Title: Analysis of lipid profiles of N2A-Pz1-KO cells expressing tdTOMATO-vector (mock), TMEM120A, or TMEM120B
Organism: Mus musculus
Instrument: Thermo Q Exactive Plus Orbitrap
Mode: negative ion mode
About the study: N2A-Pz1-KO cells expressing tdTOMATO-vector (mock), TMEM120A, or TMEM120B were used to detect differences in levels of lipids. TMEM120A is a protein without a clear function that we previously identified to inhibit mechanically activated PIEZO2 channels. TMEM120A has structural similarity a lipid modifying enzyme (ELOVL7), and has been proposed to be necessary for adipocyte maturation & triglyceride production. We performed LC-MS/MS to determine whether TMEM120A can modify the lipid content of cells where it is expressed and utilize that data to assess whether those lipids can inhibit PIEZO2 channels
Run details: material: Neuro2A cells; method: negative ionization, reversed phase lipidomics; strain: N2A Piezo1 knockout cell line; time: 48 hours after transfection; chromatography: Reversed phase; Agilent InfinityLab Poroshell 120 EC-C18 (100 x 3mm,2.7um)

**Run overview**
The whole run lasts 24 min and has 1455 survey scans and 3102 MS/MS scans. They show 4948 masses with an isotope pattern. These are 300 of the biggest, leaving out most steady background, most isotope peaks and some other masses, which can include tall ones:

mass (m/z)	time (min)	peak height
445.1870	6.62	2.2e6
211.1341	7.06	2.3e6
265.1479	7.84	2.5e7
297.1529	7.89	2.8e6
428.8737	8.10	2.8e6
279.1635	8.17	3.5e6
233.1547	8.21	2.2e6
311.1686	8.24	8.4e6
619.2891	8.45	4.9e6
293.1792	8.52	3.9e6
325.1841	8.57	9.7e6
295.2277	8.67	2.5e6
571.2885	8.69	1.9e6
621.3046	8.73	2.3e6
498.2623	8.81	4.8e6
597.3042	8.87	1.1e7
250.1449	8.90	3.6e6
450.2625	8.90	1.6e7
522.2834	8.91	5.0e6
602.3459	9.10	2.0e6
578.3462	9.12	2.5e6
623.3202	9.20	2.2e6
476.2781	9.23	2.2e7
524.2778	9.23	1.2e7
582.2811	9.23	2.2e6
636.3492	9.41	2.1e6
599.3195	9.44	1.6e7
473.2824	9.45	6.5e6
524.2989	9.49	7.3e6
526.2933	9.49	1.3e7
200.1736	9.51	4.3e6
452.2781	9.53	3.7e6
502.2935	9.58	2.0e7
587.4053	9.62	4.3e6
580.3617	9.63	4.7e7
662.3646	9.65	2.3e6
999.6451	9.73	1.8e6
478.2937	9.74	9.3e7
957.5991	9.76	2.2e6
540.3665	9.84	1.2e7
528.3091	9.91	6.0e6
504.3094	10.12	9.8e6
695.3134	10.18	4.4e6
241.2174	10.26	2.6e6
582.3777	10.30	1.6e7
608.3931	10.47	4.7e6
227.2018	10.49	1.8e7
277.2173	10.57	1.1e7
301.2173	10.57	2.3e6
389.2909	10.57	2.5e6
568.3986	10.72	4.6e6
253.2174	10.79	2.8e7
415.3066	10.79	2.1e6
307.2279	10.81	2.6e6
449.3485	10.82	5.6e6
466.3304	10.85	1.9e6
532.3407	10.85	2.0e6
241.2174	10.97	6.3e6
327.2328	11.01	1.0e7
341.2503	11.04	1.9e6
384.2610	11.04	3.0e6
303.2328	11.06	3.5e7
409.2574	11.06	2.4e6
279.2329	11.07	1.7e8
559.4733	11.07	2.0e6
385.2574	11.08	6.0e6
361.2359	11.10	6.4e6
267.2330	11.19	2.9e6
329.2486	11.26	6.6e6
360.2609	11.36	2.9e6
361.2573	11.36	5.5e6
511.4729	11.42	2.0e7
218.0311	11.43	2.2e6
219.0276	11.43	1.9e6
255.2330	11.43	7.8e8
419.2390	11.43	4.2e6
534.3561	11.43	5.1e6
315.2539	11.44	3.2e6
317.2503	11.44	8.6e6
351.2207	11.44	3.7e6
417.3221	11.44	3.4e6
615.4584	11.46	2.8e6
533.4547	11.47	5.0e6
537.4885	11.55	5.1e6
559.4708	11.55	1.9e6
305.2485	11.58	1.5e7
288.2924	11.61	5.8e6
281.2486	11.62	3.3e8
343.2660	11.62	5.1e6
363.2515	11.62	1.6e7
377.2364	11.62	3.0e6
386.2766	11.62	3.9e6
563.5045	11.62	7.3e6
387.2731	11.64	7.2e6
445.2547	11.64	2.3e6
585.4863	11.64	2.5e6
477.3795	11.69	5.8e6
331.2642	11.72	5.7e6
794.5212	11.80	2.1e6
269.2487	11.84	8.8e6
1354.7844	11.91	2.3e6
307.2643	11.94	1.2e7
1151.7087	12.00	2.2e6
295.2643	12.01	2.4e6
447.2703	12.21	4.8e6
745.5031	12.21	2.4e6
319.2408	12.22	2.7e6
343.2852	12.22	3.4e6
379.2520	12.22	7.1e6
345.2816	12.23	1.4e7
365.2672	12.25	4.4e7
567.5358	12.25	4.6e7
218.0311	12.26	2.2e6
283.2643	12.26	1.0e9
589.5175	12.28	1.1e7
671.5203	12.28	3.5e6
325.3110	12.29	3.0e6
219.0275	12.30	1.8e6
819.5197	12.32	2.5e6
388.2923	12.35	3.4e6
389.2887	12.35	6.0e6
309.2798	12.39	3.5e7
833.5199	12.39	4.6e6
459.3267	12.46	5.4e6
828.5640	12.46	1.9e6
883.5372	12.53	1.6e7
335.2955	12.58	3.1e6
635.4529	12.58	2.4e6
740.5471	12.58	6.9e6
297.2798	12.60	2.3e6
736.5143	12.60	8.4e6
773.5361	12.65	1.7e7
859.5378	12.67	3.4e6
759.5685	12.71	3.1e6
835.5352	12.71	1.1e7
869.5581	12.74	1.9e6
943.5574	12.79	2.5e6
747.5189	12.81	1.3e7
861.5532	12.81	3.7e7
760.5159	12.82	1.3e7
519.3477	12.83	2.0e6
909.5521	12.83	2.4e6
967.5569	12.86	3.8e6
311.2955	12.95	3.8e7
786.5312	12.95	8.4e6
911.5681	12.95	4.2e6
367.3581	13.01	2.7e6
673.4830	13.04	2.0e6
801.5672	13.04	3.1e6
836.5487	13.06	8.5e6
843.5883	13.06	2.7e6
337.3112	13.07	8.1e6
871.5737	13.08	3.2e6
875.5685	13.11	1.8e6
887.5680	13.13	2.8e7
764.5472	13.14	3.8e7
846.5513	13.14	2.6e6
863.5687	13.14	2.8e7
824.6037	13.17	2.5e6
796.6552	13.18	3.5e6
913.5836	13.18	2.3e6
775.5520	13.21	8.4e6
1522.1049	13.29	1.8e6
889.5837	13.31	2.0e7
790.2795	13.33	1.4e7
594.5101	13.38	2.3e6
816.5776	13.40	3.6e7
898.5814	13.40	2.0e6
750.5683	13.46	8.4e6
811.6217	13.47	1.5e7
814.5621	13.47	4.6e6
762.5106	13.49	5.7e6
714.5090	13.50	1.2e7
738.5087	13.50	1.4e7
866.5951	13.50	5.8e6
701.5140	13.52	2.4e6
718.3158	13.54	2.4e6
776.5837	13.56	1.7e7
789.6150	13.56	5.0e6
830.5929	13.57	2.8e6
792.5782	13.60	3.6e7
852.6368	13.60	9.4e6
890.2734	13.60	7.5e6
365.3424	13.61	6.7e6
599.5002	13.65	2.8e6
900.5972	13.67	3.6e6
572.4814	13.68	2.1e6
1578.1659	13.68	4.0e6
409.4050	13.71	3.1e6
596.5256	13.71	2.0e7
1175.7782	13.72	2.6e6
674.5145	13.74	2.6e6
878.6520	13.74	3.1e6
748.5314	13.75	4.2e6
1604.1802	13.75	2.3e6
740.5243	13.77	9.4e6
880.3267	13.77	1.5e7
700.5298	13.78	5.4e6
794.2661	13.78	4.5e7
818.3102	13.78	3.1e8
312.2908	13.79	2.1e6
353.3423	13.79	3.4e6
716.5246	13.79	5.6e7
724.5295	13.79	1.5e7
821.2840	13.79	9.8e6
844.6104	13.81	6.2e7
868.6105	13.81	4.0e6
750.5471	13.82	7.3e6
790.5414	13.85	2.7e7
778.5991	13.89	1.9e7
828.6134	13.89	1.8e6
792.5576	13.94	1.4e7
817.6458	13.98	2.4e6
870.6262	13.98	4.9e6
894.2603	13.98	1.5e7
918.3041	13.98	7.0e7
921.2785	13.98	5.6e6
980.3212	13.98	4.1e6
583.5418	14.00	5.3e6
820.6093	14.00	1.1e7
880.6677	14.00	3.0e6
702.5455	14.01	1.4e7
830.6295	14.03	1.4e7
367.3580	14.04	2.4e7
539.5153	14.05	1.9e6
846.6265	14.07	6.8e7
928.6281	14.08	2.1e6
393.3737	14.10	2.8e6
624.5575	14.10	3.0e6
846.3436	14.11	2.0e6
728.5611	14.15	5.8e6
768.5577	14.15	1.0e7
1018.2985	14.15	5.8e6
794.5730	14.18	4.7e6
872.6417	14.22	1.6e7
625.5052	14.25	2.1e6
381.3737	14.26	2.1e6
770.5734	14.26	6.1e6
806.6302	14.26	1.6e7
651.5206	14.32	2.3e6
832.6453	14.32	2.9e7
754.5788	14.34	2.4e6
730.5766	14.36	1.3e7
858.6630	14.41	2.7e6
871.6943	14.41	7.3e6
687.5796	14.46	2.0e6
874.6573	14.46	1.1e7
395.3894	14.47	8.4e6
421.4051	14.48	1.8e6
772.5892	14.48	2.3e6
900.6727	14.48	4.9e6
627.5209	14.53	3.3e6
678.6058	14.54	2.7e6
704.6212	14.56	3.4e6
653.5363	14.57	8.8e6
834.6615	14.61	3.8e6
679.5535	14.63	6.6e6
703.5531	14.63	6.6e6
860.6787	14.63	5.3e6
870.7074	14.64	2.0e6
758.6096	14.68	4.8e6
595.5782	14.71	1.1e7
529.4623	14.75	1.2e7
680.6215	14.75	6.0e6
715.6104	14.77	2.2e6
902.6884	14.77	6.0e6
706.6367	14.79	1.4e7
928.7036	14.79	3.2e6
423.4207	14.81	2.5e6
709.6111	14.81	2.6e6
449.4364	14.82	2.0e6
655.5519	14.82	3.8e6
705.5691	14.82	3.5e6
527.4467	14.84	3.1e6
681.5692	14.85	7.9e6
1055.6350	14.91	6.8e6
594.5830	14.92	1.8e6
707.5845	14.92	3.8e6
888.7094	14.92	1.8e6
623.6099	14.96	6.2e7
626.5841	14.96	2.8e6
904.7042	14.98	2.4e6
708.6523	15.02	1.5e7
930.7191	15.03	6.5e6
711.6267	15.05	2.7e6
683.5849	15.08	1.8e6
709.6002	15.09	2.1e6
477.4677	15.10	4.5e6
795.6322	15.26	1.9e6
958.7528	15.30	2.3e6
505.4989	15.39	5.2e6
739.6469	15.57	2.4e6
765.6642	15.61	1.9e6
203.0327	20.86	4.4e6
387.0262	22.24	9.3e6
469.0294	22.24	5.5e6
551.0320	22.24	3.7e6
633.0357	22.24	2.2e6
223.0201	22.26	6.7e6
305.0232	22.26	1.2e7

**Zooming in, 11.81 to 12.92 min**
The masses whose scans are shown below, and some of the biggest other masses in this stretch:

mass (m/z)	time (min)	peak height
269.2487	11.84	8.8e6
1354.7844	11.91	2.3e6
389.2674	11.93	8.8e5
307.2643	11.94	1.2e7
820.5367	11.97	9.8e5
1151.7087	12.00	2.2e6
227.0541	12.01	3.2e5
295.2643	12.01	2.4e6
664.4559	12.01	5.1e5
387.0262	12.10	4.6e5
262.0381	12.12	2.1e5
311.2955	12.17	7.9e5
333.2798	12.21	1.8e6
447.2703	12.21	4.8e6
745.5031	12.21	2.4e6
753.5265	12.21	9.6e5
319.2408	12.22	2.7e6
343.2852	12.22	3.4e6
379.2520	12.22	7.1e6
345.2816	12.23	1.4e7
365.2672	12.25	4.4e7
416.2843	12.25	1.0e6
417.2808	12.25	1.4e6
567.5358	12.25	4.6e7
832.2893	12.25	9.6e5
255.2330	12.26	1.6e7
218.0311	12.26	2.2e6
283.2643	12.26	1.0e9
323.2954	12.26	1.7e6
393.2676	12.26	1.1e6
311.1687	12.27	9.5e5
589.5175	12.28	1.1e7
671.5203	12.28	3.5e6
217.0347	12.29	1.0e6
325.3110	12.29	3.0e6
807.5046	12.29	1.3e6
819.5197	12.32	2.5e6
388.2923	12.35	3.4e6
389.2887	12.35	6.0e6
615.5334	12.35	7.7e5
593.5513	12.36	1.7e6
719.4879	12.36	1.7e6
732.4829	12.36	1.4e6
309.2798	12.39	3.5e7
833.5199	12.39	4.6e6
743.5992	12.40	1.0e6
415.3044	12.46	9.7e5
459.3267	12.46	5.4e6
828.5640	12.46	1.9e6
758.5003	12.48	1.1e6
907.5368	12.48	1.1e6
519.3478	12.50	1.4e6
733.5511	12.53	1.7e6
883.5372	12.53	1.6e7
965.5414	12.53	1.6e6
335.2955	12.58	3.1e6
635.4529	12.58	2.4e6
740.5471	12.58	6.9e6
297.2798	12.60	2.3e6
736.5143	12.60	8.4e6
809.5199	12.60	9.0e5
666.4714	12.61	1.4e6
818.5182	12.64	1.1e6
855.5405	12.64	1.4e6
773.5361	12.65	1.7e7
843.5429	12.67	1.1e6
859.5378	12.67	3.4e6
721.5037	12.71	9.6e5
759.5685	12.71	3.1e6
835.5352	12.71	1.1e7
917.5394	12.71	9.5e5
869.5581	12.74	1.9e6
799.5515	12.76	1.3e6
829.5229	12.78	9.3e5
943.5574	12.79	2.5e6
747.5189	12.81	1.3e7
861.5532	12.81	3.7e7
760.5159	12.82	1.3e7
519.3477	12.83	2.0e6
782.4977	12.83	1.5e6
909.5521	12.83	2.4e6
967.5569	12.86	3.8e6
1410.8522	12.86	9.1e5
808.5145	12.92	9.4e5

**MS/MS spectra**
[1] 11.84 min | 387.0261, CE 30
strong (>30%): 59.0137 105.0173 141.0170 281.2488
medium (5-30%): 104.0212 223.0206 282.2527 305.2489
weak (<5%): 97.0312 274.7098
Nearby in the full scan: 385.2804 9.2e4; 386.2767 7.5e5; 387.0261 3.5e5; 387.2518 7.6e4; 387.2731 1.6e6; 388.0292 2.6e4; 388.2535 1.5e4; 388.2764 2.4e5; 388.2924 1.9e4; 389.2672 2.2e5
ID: Reads as salt cluster ion (C10H15O10Na4-). Estimated probability 0.84. The spectrum may be mixed.

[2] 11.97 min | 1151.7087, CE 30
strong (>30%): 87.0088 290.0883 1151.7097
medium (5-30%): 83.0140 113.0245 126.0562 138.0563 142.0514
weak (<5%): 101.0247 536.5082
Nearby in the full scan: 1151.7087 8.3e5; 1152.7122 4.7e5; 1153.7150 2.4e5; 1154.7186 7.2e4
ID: C57H103N2O21-; most likely C57H104N2O21 as [M-H]-. No structure assigned. Estimated probability 0.94.
Peak formulas, by exact mass: m/z 83.0140 C4H3O2-; m/z 87.0088 C3H3O3-; m/z 101.0247 C4H5O3-; m/z 113.0245 C5H5O3-; m/z 126.0562 C6H8NO2-; m/z 138.0563 C7H8NO2-; m/z 142.0514 C6H8NO3-; m/z 290.0883 C11H16NO8-; m/z 1151.7097 C57H103N2O21- (precursor)

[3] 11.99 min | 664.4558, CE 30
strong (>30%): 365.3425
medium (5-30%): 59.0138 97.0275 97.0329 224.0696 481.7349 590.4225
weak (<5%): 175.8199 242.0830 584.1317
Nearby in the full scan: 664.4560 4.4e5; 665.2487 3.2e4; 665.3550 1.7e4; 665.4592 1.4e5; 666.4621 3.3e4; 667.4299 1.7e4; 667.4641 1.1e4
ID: Tentatively the lipid LPC 24:1 (C32H64NO7P, [M+CH3COO]-). Estimated probability 0.64.
Peak formulas, by exact mass: m/z 59.0138 C2H3O2-; m/z 224.0696 C7H15NO5P-; m/z 242.0830 C14H12NO3-; m/z 365.3425 C24H45O2-; m/z 590.4225 C31H61NO7P- loss of C3H6O2

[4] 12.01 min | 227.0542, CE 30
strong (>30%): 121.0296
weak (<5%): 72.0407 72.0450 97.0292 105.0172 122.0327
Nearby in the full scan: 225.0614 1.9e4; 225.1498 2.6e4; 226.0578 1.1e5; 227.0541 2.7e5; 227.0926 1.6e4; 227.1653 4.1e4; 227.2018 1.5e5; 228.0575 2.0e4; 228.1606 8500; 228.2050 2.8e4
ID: Formula candidates: C8H10F3O4-, score 0.11.

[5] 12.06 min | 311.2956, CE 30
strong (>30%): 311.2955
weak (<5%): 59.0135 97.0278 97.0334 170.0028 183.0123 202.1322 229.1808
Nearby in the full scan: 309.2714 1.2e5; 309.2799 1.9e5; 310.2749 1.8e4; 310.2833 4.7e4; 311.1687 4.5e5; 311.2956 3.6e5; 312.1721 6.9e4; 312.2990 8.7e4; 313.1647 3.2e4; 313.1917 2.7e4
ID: Ion formula probably C20H39O2-. The spectrum may be mixed.

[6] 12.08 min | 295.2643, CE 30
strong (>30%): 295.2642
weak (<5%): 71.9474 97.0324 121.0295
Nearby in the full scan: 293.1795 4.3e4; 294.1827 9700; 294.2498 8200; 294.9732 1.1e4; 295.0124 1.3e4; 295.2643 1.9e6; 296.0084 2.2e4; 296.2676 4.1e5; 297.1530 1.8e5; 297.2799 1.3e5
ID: Ion formula probably C19H35O2-.

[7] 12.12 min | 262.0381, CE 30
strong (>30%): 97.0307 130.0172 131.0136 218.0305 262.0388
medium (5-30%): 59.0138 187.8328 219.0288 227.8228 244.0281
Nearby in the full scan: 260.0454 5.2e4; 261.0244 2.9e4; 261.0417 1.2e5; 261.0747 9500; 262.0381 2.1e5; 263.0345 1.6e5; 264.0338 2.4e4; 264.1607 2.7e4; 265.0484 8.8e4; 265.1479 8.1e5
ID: Likely metal adduct ion. Estimated probability 0.60.

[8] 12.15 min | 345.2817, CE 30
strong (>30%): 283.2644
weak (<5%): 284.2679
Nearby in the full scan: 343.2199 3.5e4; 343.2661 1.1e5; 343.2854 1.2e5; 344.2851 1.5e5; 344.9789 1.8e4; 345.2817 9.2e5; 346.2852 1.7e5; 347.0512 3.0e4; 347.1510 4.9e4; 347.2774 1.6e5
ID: Ion formula probably C20H39O4-. What was isolated is the M+2 isotope of that ion. Estimated probability 0.81.

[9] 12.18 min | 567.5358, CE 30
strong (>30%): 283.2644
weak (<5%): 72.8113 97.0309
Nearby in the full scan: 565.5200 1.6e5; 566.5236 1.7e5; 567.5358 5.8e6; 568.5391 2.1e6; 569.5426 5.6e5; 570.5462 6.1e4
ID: Composition C36H71O4-; not identified further. Estimated probability 0.97.
Peak formulas, by exact mass: m/z 283.2644 C18H35O2-

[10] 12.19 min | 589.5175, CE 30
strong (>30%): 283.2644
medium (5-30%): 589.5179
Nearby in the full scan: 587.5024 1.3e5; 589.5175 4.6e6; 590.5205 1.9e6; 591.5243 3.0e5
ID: Ion formula probably C36H70NaO4-. This ion alone may not settle the call. Estimated probability 0.84.
Peak formulas, by exact mass: m/z 283.2644 C18H35O2-; m/z 589.5179 C36H70NaO4- (precursor)

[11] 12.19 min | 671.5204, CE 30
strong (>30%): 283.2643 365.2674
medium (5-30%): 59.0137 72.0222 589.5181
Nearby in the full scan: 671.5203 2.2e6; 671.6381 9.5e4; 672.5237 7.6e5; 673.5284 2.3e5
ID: Formula candidates: C37H71N2O8-, score 0.13. Low-mass fragments fit 59.0137 C2H3O2-.

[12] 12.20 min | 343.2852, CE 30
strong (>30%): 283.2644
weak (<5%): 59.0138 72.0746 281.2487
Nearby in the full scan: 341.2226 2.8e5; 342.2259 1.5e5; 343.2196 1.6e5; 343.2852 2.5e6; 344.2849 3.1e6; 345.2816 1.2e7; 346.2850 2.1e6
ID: Composition C20H39O4-; not identified further. Estimated probability 0.99.
Peak formulas, by exact mass: m/z 283.2644 C18H35O2- loss of C2H4O2

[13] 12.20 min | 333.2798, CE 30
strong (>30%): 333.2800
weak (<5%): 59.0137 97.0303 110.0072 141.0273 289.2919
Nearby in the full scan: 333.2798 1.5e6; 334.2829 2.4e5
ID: Ion formula probably C20H38NaO2-. This ion alone may not settle the call.

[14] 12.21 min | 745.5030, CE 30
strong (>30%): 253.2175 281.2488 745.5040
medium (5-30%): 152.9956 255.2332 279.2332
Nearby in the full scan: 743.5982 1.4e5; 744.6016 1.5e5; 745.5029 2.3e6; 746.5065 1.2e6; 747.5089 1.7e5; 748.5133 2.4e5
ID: Lipid: PG 16:1_18:1 (C40H75O10P, [M-H]-).
Peak formulas, by exact mass: m/z 152.9956 C3H6O5P-; m/z 253.2175 C16H29O2-; m/z 255.2332 C16H31O2-; m/z 279.2332 C18H31O2-; m/z 281.2488 C18H33O2-; m/z 745.5040 C40H74O10P- (precursor)

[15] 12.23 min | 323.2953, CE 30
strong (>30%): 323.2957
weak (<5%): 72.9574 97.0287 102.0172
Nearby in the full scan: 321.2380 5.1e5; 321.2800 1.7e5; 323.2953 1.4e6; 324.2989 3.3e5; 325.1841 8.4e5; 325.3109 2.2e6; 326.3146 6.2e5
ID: Ion formula probably C21H39O2-.

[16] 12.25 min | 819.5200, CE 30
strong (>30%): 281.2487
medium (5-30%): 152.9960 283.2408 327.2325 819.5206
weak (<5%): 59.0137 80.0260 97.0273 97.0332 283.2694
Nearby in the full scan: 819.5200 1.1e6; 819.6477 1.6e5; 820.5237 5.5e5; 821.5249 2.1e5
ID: Lipid: PG 18:1_22:6 (C46H77O10P, [M-H]-). Double-bond positions are not determined.
Peak formulas, by exact mass: m/z 152.9960 C3H6O5P-; m/z 281.2487 C18H33O2-; m/z 819.5206 C46H76O10P- (precursor)

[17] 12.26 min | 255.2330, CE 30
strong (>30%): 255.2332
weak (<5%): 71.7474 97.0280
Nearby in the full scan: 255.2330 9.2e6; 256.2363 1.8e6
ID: Composition C16H31O2-; not identified further. May be an in-source fragment.

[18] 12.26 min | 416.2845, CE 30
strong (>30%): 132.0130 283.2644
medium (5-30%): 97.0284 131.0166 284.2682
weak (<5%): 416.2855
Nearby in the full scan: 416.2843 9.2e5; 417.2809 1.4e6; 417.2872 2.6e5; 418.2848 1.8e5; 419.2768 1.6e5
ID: Formula candidates: C22H42NO4S-, score 0.90. The first would be C22H43NO4S as [M-H]-. Under C22H42NO4S-: fragments: 283.2644 C18H35O2-, 132.0130 C4H6NO2S-, 131.0166 C5H7O2S-, 97.0284 C5H5O2-.

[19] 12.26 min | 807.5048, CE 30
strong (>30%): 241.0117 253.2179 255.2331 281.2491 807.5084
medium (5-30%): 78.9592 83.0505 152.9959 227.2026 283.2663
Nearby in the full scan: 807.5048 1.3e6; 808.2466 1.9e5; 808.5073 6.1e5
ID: PI 32:1, C41H77O13P, [M-H]-; phosphatidylinositol by its class-specific fragments.
Peak formulas, by exact mass: m/z 78.9592 O3P-; m/z 83.0505 C5H7O-; m/z 152.9959 C3H6O5P-; m/z 227.2026 C14H27O2-; m/z 241.0117 C6H10O8P-; m/z 253.2179 C16H29O2-; m/z 255.2331 C16H31O2-; m/z 281.2491 C18H33O2-; m/z 283.2663 C18H35O2-; m/z 807.5084 C41H76O13P- (precursor)

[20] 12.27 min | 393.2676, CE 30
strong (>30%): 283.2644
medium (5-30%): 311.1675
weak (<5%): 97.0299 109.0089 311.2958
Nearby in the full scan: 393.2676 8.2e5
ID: Formula candidates: C20H41O5S-, score 0.11.

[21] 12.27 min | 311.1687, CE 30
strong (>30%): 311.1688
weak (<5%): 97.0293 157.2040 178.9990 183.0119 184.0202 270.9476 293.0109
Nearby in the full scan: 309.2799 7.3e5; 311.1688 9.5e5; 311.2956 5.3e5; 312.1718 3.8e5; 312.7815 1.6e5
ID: Likely metal adduct ion. Estimated probability 0.51.

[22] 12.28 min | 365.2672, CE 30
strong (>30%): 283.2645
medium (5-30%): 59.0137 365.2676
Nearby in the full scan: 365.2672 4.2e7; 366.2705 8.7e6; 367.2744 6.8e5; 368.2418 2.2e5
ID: Appears at about the same time as scan 12, and together they fit one molecule, C18H36O2, as [M+CH3COO]- there and [M-H+CH3COONa]- here. So this ion is probably C20H38NaO4-.
Peak formulas, by exact mass: m/z 59.0137 C2H3O2-; m/z 283.2645 C18H35O2- loss of C2H3NaO2; m/z 365.2676 C20H38NaO4- (precursor)

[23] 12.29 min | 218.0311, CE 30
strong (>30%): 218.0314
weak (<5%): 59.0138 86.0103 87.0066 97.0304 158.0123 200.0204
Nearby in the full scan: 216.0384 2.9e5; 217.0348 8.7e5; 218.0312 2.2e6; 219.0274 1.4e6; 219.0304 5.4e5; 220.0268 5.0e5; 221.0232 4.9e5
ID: Losses from the precursor: H2O to 200.0204. Low-mass fragments fit 59.0138 C2H3O2-.

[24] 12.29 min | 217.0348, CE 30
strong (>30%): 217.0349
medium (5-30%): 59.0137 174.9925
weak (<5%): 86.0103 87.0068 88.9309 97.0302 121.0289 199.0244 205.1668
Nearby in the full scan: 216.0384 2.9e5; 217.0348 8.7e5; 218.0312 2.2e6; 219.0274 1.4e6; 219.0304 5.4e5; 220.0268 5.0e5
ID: Low-mass fragments fit 97.0302 C5H5O2-, 59.0137 C2H3O2-.

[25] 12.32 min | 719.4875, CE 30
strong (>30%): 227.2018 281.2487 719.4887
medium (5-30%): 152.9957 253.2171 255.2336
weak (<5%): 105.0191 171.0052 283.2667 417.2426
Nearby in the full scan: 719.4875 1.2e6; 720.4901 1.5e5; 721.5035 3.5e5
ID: PG 14:0_18:1, C38H73O10P, [M-H]-; phosphatidylglycerol (or its isomer BMP) by its class-specific fragments.
Peak formulas, by exact mass: m/z 152.9957 C3H6O5P-; m/z 227.2018 C14H27O2-; m/z 253.2171 C16H29O2-; m/z 255.2336 C16H31O2-; m/z 281.2487 C18H33O2-; m/z 719.4887 C38H72O10P- (precursor)

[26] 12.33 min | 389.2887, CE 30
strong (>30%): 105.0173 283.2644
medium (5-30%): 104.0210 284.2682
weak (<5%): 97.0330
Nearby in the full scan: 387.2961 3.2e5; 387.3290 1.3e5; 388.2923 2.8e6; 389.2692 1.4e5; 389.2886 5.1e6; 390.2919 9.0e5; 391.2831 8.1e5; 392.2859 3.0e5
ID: Ion formula probably C21H41O6-. This ion alone may not settle the call. Much of the strong signal is not assigned to this ion.

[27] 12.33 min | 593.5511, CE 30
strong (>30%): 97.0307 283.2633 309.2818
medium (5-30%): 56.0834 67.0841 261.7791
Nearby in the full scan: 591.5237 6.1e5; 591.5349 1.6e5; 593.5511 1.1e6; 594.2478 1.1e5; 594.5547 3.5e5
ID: Composition C38H73O4-; not identified further. Estimated probability 0.93.
Peak formulas, by exact mass: m/z 97.0307 C5H5O2-; m/z 283.2633 C18H35O2-; m/z 309.2818 C20H37O2-

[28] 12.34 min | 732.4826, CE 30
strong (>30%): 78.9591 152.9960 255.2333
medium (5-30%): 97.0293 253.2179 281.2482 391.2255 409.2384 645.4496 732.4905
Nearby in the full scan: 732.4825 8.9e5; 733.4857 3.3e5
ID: PS 16:0_16:1, C38H72NO10P, [M-H]-; phosphatidylserine by its class-specific fragments.
Peak formulas, by exact mass: m/z 78.9591 O3P-; m/z 97.0293 C5H5O2-; m/z 152.9960 C3H6O5P-; m/z 253.2179 C16H29O2-; m/z 255.2333 C16H31O2-; m/z 281.2482 C18H33O2-; m/z 645.4496 C35H66O8P- loss of C3H5NO2; m/z 732.4905 C38H71NO10P- (precursor)

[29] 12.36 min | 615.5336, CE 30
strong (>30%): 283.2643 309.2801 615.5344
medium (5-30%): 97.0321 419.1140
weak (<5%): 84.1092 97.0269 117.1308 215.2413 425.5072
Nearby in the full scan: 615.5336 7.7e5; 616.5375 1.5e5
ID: Composition C38H72NaO4-; not identified further. This ion alone may not settle the call. Estimated probability 0.91.
Peak formulas, by exact mass: m/z 97.0269 C3H6NaO2-; m/z 283.2643 C18H35O2-; m/z 309.2801 C20H37O2-; m/z 615.5344 C38H72NaO4- (precursor)

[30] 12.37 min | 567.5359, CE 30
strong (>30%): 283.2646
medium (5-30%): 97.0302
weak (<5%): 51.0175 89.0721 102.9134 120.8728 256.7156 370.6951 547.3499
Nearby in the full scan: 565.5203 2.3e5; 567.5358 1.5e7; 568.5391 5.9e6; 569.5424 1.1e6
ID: Appears at about the same time as scan 12, and together they fit one molecule, C18H36O2, as [M+CH3COO]- there and [2M-H]- here. So this ion is probably C36H71O4-.
Peak formulas, by exact mass: m/z 97.0302 C5H5O2-; m/z 283.2646 C18H35O2-

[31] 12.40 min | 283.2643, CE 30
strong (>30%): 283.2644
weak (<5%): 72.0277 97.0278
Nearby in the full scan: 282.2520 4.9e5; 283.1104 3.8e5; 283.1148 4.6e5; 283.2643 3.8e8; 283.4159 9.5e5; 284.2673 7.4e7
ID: Composition C18H35O2-; not identified further. May be an in-source fragment.

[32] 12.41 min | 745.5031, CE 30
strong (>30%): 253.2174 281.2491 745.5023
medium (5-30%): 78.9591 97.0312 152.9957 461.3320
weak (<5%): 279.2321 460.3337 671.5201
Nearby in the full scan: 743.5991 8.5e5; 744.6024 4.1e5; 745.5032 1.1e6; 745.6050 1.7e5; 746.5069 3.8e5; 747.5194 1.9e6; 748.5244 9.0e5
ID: Level 3: PG 16:1_18:1 | C40H75O10P | [M-H]-. Double-bond positions are not determined.
Peak formulas, by exact mass: m/z 78.9591 O3P-; m/z 152.9957 C3H6O5P-; m/z 253.2174 C16H29O2-; m/z 279.2321 C18H31O2-; m/z 281.2491 C18H33O2-; m/z 745.5023 C40H74O10P- (precursor)

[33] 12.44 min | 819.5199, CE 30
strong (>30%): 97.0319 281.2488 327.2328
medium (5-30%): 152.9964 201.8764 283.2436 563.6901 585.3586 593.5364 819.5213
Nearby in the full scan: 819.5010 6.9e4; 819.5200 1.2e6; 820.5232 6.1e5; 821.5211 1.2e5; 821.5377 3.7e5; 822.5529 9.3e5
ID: Level 3: PG 18:1_22:6 | C46H77O10P | [M-H]-.
Peak formulas, by exact mass: m/z 152.9964 C3H6O5P-; m/z 281.2488 C18H33O2-; m/z 283.2436 C21H31-; m/z 585.3586 C31H54O8P-; m/z 819.5213 C46H76O10P- (precursor)

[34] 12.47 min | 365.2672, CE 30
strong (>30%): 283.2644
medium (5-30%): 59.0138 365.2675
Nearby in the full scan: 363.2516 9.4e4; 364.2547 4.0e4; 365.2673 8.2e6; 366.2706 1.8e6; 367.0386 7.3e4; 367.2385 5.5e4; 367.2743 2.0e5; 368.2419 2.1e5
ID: This mass peaks at the same time as that of scan 12, and together they fit one molecule, C18H36O2, as [M+CH3COO]- there and [M-H+CH3COONa]- here. That would make the ion C20H38NaO4-.
Peak formulas, by exact mass: m/z 59.0138 C2H3O2-; m/z 283.2644 C18H35O2- loss of C2H3NaO2; m/z 365.2675 C20H38NaO4- (precursor)

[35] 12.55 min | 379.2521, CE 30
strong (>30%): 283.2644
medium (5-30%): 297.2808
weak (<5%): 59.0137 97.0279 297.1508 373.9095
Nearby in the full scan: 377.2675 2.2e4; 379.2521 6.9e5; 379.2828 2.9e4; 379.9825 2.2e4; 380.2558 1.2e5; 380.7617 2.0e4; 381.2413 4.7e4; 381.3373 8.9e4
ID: Formula candidates: C19H39O5S-, score 0.67; C22H35O5-, score 0.09. The first would be C19H40O5S as [M-H]-. Under C19H39O5S-: peaks explained: 297.2808 C19H37O2-, 283.2644 C18H35O2-.

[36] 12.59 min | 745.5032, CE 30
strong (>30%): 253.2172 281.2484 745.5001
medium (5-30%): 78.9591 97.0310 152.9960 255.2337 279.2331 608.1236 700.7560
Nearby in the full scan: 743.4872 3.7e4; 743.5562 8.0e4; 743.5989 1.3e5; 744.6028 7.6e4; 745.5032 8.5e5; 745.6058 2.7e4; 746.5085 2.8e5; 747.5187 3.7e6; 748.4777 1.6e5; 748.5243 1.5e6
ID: phosphatidylglycerol (or its isomer BMP); PG 16:1_18:1; C40H75O10P; [M-H]-.
Peak formulas, by exact mass: m/z 78.9591 O3P-; m/z 152.9960 C3H6O5P-; m/z 253.2172 C16H29O2-; m/z 255.2337 C16H31O2-; m/z 279.2331 C18H31O2-; m/z 281.2484 C18H33O2-; m/z 745.5001 C40H74O10P- (precursor)

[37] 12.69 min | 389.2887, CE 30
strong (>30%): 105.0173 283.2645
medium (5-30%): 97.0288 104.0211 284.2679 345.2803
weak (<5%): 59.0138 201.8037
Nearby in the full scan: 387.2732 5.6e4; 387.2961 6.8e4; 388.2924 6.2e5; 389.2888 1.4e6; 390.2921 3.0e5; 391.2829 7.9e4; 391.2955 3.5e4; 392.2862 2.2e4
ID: Unknown.

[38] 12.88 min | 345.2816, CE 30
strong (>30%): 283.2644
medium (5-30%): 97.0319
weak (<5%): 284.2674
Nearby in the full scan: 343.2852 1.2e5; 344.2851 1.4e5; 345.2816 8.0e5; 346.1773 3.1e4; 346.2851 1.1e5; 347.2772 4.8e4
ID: Formula candidates: C23H37O2-, score 0.73. The first would be C23H38O2 as [M-H]-.

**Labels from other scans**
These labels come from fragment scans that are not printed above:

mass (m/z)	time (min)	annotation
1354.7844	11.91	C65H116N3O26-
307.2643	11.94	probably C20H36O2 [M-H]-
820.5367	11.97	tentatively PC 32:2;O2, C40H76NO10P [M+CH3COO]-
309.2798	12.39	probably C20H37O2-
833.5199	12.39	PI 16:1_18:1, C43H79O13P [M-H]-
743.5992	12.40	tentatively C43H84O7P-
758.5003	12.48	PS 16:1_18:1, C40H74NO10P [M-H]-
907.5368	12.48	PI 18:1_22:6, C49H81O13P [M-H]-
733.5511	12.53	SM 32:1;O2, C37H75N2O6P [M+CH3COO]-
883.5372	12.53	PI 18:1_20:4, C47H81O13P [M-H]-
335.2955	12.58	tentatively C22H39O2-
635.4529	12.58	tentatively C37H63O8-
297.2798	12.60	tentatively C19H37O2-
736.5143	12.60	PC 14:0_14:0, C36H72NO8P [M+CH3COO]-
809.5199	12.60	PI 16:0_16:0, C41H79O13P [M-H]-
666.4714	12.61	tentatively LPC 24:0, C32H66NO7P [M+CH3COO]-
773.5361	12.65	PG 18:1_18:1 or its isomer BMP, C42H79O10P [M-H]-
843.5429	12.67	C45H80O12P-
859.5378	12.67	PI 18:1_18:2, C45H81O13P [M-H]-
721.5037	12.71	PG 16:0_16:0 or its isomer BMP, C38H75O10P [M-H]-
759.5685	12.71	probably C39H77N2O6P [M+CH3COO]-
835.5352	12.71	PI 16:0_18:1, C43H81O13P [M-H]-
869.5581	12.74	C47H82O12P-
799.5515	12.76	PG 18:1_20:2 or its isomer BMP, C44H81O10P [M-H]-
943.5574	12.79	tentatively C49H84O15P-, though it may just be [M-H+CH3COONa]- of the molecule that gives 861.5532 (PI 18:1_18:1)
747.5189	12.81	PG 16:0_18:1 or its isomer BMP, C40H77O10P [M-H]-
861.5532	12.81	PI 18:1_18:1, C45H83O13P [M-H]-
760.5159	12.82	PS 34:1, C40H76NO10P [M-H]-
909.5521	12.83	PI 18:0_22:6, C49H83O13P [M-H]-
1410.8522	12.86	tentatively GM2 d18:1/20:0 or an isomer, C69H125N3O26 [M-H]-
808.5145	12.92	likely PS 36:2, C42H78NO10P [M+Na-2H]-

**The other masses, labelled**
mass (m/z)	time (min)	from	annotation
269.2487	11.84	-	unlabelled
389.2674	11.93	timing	probably [M-H+CH3COONa]- of the molecule that gives 307.2643 (C20H36O2)
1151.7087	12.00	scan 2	probably C57H104N2O21 [M-H]-
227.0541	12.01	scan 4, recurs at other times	unlabelled (perhaps background, or a peak's tail)
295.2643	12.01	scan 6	tentatively C19H35O2-
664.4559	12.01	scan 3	tentatively LPC 24:1, C32H64NO7P [M+CH3COO]-
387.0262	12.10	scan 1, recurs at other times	probably a salt cluster ion (perhaps background, or a peak's tail)
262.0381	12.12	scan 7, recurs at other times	probably a metal adduct ion (perhaps background, or a peak's tail)
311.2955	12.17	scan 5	tentatively C20H39O2- (the spectrum may be mixed)
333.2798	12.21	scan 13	tentatively C20H38NaO2-
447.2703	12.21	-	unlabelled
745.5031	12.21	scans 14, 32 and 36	PG 16:1_18:1 or its isomer BMP, C40H75O10P [M-H]-
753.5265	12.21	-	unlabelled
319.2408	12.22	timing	probably [M+Cl]- of the molecule that gives 283.2643 (C18H36O2)
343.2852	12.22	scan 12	C20H39O4-
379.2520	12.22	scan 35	unlabelled
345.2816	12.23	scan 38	unlabelled
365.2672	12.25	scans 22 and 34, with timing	probably [M-H+CH3COONa]- of the molecule that gives 283.2643 (C18H36O2)
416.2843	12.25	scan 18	unlabelled
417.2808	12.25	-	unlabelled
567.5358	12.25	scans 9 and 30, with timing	probably [2M-H]- of the molecule that gives 283.2643 (C18H36O2)
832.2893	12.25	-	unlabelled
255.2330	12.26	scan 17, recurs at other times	probably C16H31O2- (perhaps background, or a peak's tail)
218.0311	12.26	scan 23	unlabelled
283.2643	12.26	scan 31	probably C18H35O2-, which with 319.2408, 365.2672, 567.5358 and 589.5175 fits [M-H]- of C18H36O2
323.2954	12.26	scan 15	tentatively C21H39O2-
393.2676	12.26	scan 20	unlabelled
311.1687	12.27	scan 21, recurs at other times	probably a metal adduct ion (perhaps background, or a peak's tail)
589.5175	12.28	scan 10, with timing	probably [2M+Na-2H]- of the molecule that gives 283.2643 (C18H36O2)
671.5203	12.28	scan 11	unlabelled
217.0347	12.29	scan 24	unlabelled
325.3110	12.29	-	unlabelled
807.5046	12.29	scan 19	PI 32:1, C41H77O13P [M-H]-
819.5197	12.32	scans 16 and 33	PG 18:1_22:6 or its isomer BMP, C46H77O10P [M-H]-
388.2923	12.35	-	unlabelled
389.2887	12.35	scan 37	unlabelled
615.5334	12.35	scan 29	probably C38H72NaO4-
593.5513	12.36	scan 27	C38H73O4-
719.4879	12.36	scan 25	PG 14:0_18:1 or its isomer BMP, C38H73O10P [M-H]-
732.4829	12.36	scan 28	PS 16:0_16:1, C38H72NO10P [M-H]-
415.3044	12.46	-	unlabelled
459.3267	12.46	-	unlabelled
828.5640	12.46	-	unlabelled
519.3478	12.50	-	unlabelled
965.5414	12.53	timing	probably [M-H+CH3COONa]- of the molecule that gives 883.5372 (PI 18:1_20:4)
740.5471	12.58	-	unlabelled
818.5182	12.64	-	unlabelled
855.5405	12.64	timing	probably [M-H+CH3COONa]- of the molecule that gives 773.5361 (PG 18:1_18:1 or its isomer BMP)
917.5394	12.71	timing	probably [M-H+CH3COONa]- of the molecule that gives 835.5352 (PI 16:0_18:1)
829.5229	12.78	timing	probably [M-H+CH3COONa]- of the molecule that gives 747.5189 (PG 16:0_18:1 or its isomer BMP)
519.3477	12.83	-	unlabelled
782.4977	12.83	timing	probably [M+Na-2H]- of the molecule that gives 760.5159 (PS 34:1)
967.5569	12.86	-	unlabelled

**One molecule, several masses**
- At 11.94 min, 2 masses probably come from one molecule, C20H36O2: 307.2643 [M-H]- and 389.2674 [M-H+CH3COONa]-.
- At 12.26 min, 5 masses probably come from one molecule, C18H36O2: 283.2643 [M-H]-, 319.2408 [M+Cl]-, 365.2672 [M-H+CH3COONa]-, 567.5358 [2M-H]- and 589.5175 [2M+Na-2H]-.
- At 12.53 min, 2 masses probably come from one molecule, PI 18:1_20:4 (C47H81O13P): 883.5372 [M-H]- and 965.5414 [M-H+CH3COONa]-.
- At 12.65 min, 2 masses probably come from one molecule, PG 18:1_18:1 or its isomer BMP (C42H79O10P): 773.5361 [M-H]- and 855.5405 [M-H+CH3COONa]-.
- At 12.71 min, 2 masses probably come from one molecule, PI 16:0_18:1 (C43H81O13P): 835.5352 [M-H]- and 917.5394 [M-H+CH3COONa]-.
- At 12.81 min, 2 masses probably come from one molecule, PG 16:0_18:1 or its isomer BMP (C40H77O10P): 747.5189 [M-H]- and 829.5229 [M-H+CH3COONa]-.
- At 12.82 min, 2 masses probably come from one molecule, PS 34:1 (C40H76NO10P): 760.5159 [M-H]- and 782.4977 [M+Na-2H]-.